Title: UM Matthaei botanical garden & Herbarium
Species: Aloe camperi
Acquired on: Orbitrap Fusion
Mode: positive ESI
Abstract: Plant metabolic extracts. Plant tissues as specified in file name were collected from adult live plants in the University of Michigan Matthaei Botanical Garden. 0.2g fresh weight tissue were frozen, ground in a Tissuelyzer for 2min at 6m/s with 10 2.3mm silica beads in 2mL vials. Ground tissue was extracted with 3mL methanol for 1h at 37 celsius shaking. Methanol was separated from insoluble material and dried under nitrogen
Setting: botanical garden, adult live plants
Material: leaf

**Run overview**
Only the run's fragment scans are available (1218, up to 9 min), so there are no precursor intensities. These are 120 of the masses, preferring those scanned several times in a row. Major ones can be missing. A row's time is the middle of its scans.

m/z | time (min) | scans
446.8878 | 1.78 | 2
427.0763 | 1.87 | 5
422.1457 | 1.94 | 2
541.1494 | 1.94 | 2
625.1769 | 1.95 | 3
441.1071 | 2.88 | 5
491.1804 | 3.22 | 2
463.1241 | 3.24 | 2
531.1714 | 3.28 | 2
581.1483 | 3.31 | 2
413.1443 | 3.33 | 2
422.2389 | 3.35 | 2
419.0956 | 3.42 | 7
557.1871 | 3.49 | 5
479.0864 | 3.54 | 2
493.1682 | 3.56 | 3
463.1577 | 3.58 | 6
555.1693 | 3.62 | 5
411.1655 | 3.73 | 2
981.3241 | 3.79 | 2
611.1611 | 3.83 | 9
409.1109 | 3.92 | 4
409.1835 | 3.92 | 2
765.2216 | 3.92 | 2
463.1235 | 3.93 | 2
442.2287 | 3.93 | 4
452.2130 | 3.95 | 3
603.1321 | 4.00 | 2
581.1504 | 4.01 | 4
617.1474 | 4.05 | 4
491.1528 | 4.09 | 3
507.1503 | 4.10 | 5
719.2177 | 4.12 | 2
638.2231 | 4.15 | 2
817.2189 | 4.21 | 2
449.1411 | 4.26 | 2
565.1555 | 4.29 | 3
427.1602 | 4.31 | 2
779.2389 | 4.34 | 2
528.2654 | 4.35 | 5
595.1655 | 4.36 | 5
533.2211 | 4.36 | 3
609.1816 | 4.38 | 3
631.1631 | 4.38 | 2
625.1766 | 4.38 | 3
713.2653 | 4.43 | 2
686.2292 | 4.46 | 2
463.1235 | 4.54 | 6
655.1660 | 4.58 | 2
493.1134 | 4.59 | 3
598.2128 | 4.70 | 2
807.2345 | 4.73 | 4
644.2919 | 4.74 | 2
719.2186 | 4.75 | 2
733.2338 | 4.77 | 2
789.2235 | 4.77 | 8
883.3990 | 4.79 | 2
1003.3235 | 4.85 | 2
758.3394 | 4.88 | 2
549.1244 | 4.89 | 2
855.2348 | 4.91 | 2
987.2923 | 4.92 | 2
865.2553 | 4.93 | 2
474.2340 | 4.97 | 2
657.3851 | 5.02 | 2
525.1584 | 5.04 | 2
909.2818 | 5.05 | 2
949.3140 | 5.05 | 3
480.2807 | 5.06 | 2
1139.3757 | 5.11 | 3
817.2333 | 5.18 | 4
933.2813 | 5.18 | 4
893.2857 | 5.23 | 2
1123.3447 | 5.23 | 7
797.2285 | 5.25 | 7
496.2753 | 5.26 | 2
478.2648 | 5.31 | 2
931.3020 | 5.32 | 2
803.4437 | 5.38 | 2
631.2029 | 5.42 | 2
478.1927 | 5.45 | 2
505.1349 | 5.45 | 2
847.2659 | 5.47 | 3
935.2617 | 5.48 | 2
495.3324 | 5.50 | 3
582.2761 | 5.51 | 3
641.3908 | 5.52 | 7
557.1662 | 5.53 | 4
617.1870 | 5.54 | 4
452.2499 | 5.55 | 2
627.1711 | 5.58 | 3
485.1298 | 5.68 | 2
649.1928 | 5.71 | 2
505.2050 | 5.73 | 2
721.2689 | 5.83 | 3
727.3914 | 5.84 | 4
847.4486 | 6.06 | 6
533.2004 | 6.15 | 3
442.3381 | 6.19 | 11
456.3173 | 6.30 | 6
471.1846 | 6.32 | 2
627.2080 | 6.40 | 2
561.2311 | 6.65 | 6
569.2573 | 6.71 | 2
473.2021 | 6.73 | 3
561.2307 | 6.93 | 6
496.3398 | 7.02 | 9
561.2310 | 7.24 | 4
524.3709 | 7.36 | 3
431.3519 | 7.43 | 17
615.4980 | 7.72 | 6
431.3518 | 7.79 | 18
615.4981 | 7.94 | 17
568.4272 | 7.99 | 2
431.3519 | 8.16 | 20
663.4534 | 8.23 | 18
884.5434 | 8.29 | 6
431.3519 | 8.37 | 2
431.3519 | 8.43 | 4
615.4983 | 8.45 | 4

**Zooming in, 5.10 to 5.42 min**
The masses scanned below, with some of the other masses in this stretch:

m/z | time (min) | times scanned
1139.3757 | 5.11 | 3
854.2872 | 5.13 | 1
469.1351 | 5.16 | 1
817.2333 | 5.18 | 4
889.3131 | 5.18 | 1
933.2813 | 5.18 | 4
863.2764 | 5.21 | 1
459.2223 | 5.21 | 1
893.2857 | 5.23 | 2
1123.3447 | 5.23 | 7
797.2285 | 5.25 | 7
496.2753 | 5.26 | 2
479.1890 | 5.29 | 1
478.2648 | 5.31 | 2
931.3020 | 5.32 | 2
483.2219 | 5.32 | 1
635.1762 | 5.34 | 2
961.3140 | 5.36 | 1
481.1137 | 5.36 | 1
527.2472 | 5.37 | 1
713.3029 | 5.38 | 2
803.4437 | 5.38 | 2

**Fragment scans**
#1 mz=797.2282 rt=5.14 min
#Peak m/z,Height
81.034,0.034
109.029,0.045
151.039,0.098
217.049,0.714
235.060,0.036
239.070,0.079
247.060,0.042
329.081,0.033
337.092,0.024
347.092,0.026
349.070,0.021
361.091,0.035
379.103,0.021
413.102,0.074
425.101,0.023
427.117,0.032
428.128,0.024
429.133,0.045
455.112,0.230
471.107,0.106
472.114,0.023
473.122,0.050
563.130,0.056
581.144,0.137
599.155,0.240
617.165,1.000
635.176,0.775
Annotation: Losses from the precursor: C6H10O5 to 635.176, C6H12O6 to 617.165.

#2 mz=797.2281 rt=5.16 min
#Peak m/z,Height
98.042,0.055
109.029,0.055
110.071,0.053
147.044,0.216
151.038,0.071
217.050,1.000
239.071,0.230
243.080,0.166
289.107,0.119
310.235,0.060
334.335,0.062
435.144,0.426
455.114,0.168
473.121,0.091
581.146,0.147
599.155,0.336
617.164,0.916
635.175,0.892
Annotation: Losses from the precursor: C6H10O5 to 635.175, C6H12O6 to 617.164. Low-mass fragments fit 110.071 C5H8N3+, 109.029 C6H5O2+.

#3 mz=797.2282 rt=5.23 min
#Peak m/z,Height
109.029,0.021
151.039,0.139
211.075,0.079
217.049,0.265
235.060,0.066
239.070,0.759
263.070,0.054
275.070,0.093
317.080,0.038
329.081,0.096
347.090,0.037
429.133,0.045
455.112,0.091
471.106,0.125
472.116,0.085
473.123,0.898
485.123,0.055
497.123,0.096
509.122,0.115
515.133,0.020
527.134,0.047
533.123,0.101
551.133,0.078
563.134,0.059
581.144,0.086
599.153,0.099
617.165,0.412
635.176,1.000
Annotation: Losses from the precursor: C6H10O5 to 635.176, C6H12O6 to 617.165, C12H20O10 to 473.123.

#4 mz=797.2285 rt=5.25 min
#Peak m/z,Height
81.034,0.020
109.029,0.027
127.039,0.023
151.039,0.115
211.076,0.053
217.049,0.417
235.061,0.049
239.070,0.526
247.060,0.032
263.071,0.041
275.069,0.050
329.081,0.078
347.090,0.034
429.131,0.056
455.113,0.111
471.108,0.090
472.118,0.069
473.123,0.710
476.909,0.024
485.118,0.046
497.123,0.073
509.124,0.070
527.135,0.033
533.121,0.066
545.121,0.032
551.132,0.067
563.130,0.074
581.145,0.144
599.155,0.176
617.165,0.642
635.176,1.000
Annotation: Losses from the precursor: C6H10O5 to 635.176, C6H12O6 to 617.165, C12H20O10 to 473.123.

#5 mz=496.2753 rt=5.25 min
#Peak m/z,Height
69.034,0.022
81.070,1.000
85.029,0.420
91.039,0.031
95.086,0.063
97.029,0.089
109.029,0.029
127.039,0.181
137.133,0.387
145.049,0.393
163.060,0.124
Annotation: [M+NH4]+ of C22H38O11; a weak lead is Jasminoside N, CC(C)=CCCC(C)=CCOC1OC(COC2OC(CO)C(O)C(O)C2O)C(O)C(O)C1O or something close to it. Confidence 0.51. Class: Prenol lipids.
Peaks: 163.060 = C6H11O5+; 145.049 = C6H9O4+; 137.133 = C10H17+; 127.039 = C6H7O3+; 97.029 = C5H5O2+; 95.086 = C7H11+; 85.029 = C4H5O2+; 81.070 = C6H9+
Chance of each structure for C22H38O11 [M+NH4]+: Jasminoside N, CC(C)=CCCC(C)=CCOC1OC(COC2OC(CO)C(O)C(O)C2O)C(O)C(O)C1O (0.12); C=CC(C)(CCC=C(C)C)OC1OC(CO)C(OC2OC(CO)C(O)C(O)C2O)C(O)C1O (0.09); CC(C)=CCCC(C)=CCOC1OC(CO)C(OC2OC(CO)C(O)C(O)C2O)C(O)C1O (0.06); C=CC(C)(CCC=C(C)C)OC1OC(COC2OC(CO)C(O)C(O)C2O)C(O)C(O)C1O (in silico) (0.03); other (0.70)

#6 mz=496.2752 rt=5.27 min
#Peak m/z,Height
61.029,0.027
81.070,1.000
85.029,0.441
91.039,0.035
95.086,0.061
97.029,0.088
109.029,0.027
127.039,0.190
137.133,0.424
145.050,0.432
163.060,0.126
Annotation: [M+NH4]+ of C22H38O11; a weak lead is Jasminoside N, CC(C)=CCCC(C)=CCOC1OC(COC2OC(CO)C(O)C(O)C2O)C(O)C(O)C1O or something close to it. Confidence 0.51. Class: Prenol lipids.
Peaks: 163.060 = C6H11O5+; 145.050 = C6H9O4+; 137.133 = C10H17+; 127.039 = C6H7O3+; 97.029 = C5H5O2+; 95.086 = C7H11+; 85.029 = C4H5O2+; 81.070 = C6H9+
Chance of each structure for C22H38O11 [M+NH4]+: Jasminoside N, CC(C)=CCCC(C)=CCOC1OC(COC2OC(CO)C(O)C(O)C2O)C(O)C(O)C1O (0.12); C=CC(C)(CCC=C(C)C)OC1OC(CO)C(OC2OC(CO)C(O)C(O)C2O)C(O)C1O (0.09); CC(C)=CCCC(C)=CCOC1OC(CO)C(OC2OC(CO)C(O)C(O)C2O)C(O)C1O (0.06); C=CC(C)(CCC=C(C)C)OC1OC(COC2OC(CO)C(O)C(O)C2O)C(O)C(O)C1O (in silico) (0.03); other (0.70)

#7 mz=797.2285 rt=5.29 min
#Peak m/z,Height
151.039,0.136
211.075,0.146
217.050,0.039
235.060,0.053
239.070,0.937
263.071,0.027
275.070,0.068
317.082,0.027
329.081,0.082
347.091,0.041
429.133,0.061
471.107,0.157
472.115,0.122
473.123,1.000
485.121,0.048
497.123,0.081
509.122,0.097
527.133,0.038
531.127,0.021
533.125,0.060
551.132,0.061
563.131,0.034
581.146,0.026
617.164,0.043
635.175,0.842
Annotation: Losses from the precursor: C6H10O5 to 635.175, C12H20O10 to 473.123.

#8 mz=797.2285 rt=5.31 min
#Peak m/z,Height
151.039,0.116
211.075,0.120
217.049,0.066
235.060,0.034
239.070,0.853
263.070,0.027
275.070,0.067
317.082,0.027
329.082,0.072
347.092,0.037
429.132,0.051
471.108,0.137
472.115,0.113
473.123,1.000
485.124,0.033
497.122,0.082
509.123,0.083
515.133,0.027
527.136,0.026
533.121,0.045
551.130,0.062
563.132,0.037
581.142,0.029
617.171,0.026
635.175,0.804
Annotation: Losses from the precursor: C6H10O5 to 635.175, C12H20O10 to 473.123.

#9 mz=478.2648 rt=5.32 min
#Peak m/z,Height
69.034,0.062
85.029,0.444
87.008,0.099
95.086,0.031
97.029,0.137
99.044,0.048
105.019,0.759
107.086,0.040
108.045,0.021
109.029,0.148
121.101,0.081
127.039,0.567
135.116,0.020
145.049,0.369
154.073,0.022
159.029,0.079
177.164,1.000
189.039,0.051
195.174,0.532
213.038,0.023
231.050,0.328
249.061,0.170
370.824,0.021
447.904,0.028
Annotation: Ion C22H40NO10+, likely [M+NH4]+ of C22H36O10; structure open. Confidence 0.97.
Peaks: 249.061 = C9H13O8+; 231.050 = C9H11O7+; 195.174 = C13H23O+; 189.039 = C7H9O6+; 177.164 = C13H21+; 159.029 = C6H7O5+; 145.049 = C6H9O4+; 127.039 = C6H7O3+; 121.101 = C9H13+; 109.029 = C6H5O2+; 105.019 = C3H5O4+; 99.044 = C5H7O2+; 97.029 = C5H5O2+; 87.008 = C3H3O3+; 85.029 = C4H5O2+; 69.034 = C4H5O+

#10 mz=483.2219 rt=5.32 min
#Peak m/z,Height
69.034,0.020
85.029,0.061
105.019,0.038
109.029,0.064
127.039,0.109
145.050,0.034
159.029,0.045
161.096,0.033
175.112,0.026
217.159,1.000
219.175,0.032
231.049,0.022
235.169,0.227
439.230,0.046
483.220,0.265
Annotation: Elutes with scan 9, and together they fit one molecule, C22H36O10, as [M+NH4]+ there and [M+Na]+ here. From this scan alone: Ion C24H35O10+, likely [M+H]+ of C24H34O10; structure open. Confidence 0.75. Class: Prenol lipids.
Peaks: 483.220 = precursor; 235.169 = C15H23O2+; 217.159 = C15H21O+; 159.029 = C6H7O5+; 127.039 = C6H7O3+; 109.029 = C6H5O2+; 85.029 = C4H5O2+

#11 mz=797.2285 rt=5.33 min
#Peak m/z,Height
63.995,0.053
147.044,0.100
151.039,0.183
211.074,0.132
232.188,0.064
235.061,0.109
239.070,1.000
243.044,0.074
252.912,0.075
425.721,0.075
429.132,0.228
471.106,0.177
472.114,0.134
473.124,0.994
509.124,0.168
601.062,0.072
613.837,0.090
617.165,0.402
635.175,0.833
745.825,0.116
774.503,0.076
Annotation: Losses from the precursor: C6H10O5 to 635.175, C6H12O6 to 617.165, C12H20O10 to 473.124.

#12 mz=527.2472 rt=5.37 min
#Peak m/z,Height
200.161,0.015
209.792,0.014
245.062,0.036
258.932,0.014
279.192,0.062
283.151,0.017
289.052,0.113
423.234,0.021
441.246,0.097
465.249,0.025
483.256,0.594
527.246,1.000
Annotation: Ion C24H40NaO11+, likely [M+Na]+ of C24H40O11; structure open. Confidence 0.76.
Peaks: 527.246 = precursor; 483.256 = C23H40NaO9+ (CO2 lost); 465.249 = C23H38NaO8+ (CH2O3 lost); 441.246 = C21H38NaO8+ (C3H2O3 lost); 289.052 = C9H14NaO9+; 279.192 = C15H28NaO3+

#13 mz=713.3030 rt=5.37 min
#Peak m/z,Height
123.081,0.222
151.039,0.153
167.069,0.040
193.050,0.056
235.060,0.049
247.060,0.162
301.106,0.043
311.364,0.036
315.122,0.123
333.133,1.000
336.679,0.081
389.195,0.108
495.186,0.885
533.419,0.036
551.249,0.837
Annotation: Best ion formula, uncertain: C32H50NaO16+. This ion alone may not settle the call. Confidence 0.55.
Peaks: 389.195 = C20H30NaO6+; 333.133 = C18H21O6+; 247.060 = C13H11O5+; 235.060 = C12H11O5+; 193.050 = C10H9O4+; 151.039 = C8H7O3+; 123.081 = C8H11O+

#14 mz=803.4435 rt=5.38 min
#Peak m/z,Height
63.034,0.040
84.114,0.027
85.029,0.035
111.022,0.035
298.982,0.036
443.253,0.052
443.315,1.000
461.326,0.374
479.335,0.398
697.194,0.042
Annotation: Best ion formula, uncertain: C40H67O16+. Confidence 0.53.
Peaks: 479.335 = C28H47O6+; 461.326 = C28H45O5+; 443.315 = C28H43O4+

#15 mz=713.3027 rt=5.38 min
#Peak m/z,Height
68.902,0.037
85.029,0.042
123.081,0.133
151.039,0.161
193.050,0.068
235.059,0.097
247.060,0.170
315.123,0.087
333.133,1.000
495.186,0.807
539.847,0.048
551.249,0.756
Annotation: Candidate ion formulas, none certain: C34H49O16+ 0.81. Top candidate: [M+H]+ of C34H48O16. Assuming C34H49O16+: peaks explained: 551.249 C28H39O11+, 495.186 C24H31O11+, 333.133 C18H21O6+, 315.123 C18H19O5+, 247.060 C13H11O5+, 235.059 C12H11O5+, 193.050 C10H9O4+, 151.039 C8H7O3+, 123.081 C8H11O+, 85.029 C4H5O2+. Losses from the precursor: C6H10O5 to 551.249.

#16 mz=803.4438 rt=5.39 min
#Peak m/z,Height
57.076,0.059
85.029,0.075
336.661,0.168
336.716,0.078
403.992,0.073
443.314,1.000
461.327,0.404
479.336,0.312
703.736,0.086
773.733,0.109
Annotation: Best ion formula, uncertain: C40H67O16+. Confidence 0.53.
Peaks: 479.336 = C28H47O6+; 461.327 = C28H45O5+; 443.314 = C28H43O4+; 85.029 = C4H5O2+

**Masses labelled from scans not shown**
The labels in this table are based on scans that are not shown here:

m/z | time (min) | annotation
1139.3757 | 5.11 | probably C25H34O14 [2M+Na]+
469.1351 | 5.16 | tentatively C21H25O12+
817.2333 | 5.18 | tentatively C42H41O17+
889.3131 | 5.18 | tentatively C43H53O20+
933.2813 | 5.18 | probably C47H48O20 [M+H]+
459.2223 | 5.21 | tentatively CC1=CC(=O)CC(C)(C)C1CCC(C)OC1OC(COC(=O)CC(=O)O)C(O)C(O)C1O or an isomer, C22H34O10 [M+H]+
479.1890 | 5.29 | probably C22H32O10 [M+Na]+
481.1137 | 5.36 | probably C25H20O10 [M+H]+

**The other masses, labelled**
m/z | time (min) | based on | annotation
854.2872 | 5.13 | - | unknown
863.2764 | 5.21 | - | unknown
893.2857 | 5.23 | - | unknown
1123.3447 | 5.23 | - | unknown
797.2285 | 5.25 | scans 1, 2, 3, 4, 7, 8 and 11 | unknown
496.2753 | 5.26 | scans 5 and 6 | tentatively Jasminoside N or an isomer, C22H38O11 [M+NH4]+
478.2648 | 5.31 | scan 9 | probably C22H36O10 [M+NH4]+
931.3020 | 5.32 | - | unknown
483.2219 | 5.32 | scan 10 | probably C24H34O10 [M+H]+
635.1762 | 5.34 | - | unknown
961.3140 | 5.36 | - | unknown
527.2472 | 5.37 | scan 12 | probably C24H40O11 [M+Na]+
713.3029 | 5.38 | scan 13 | tentatively C32H50NaO16+
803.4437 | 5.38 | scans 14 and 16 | tentatively C40H67O16+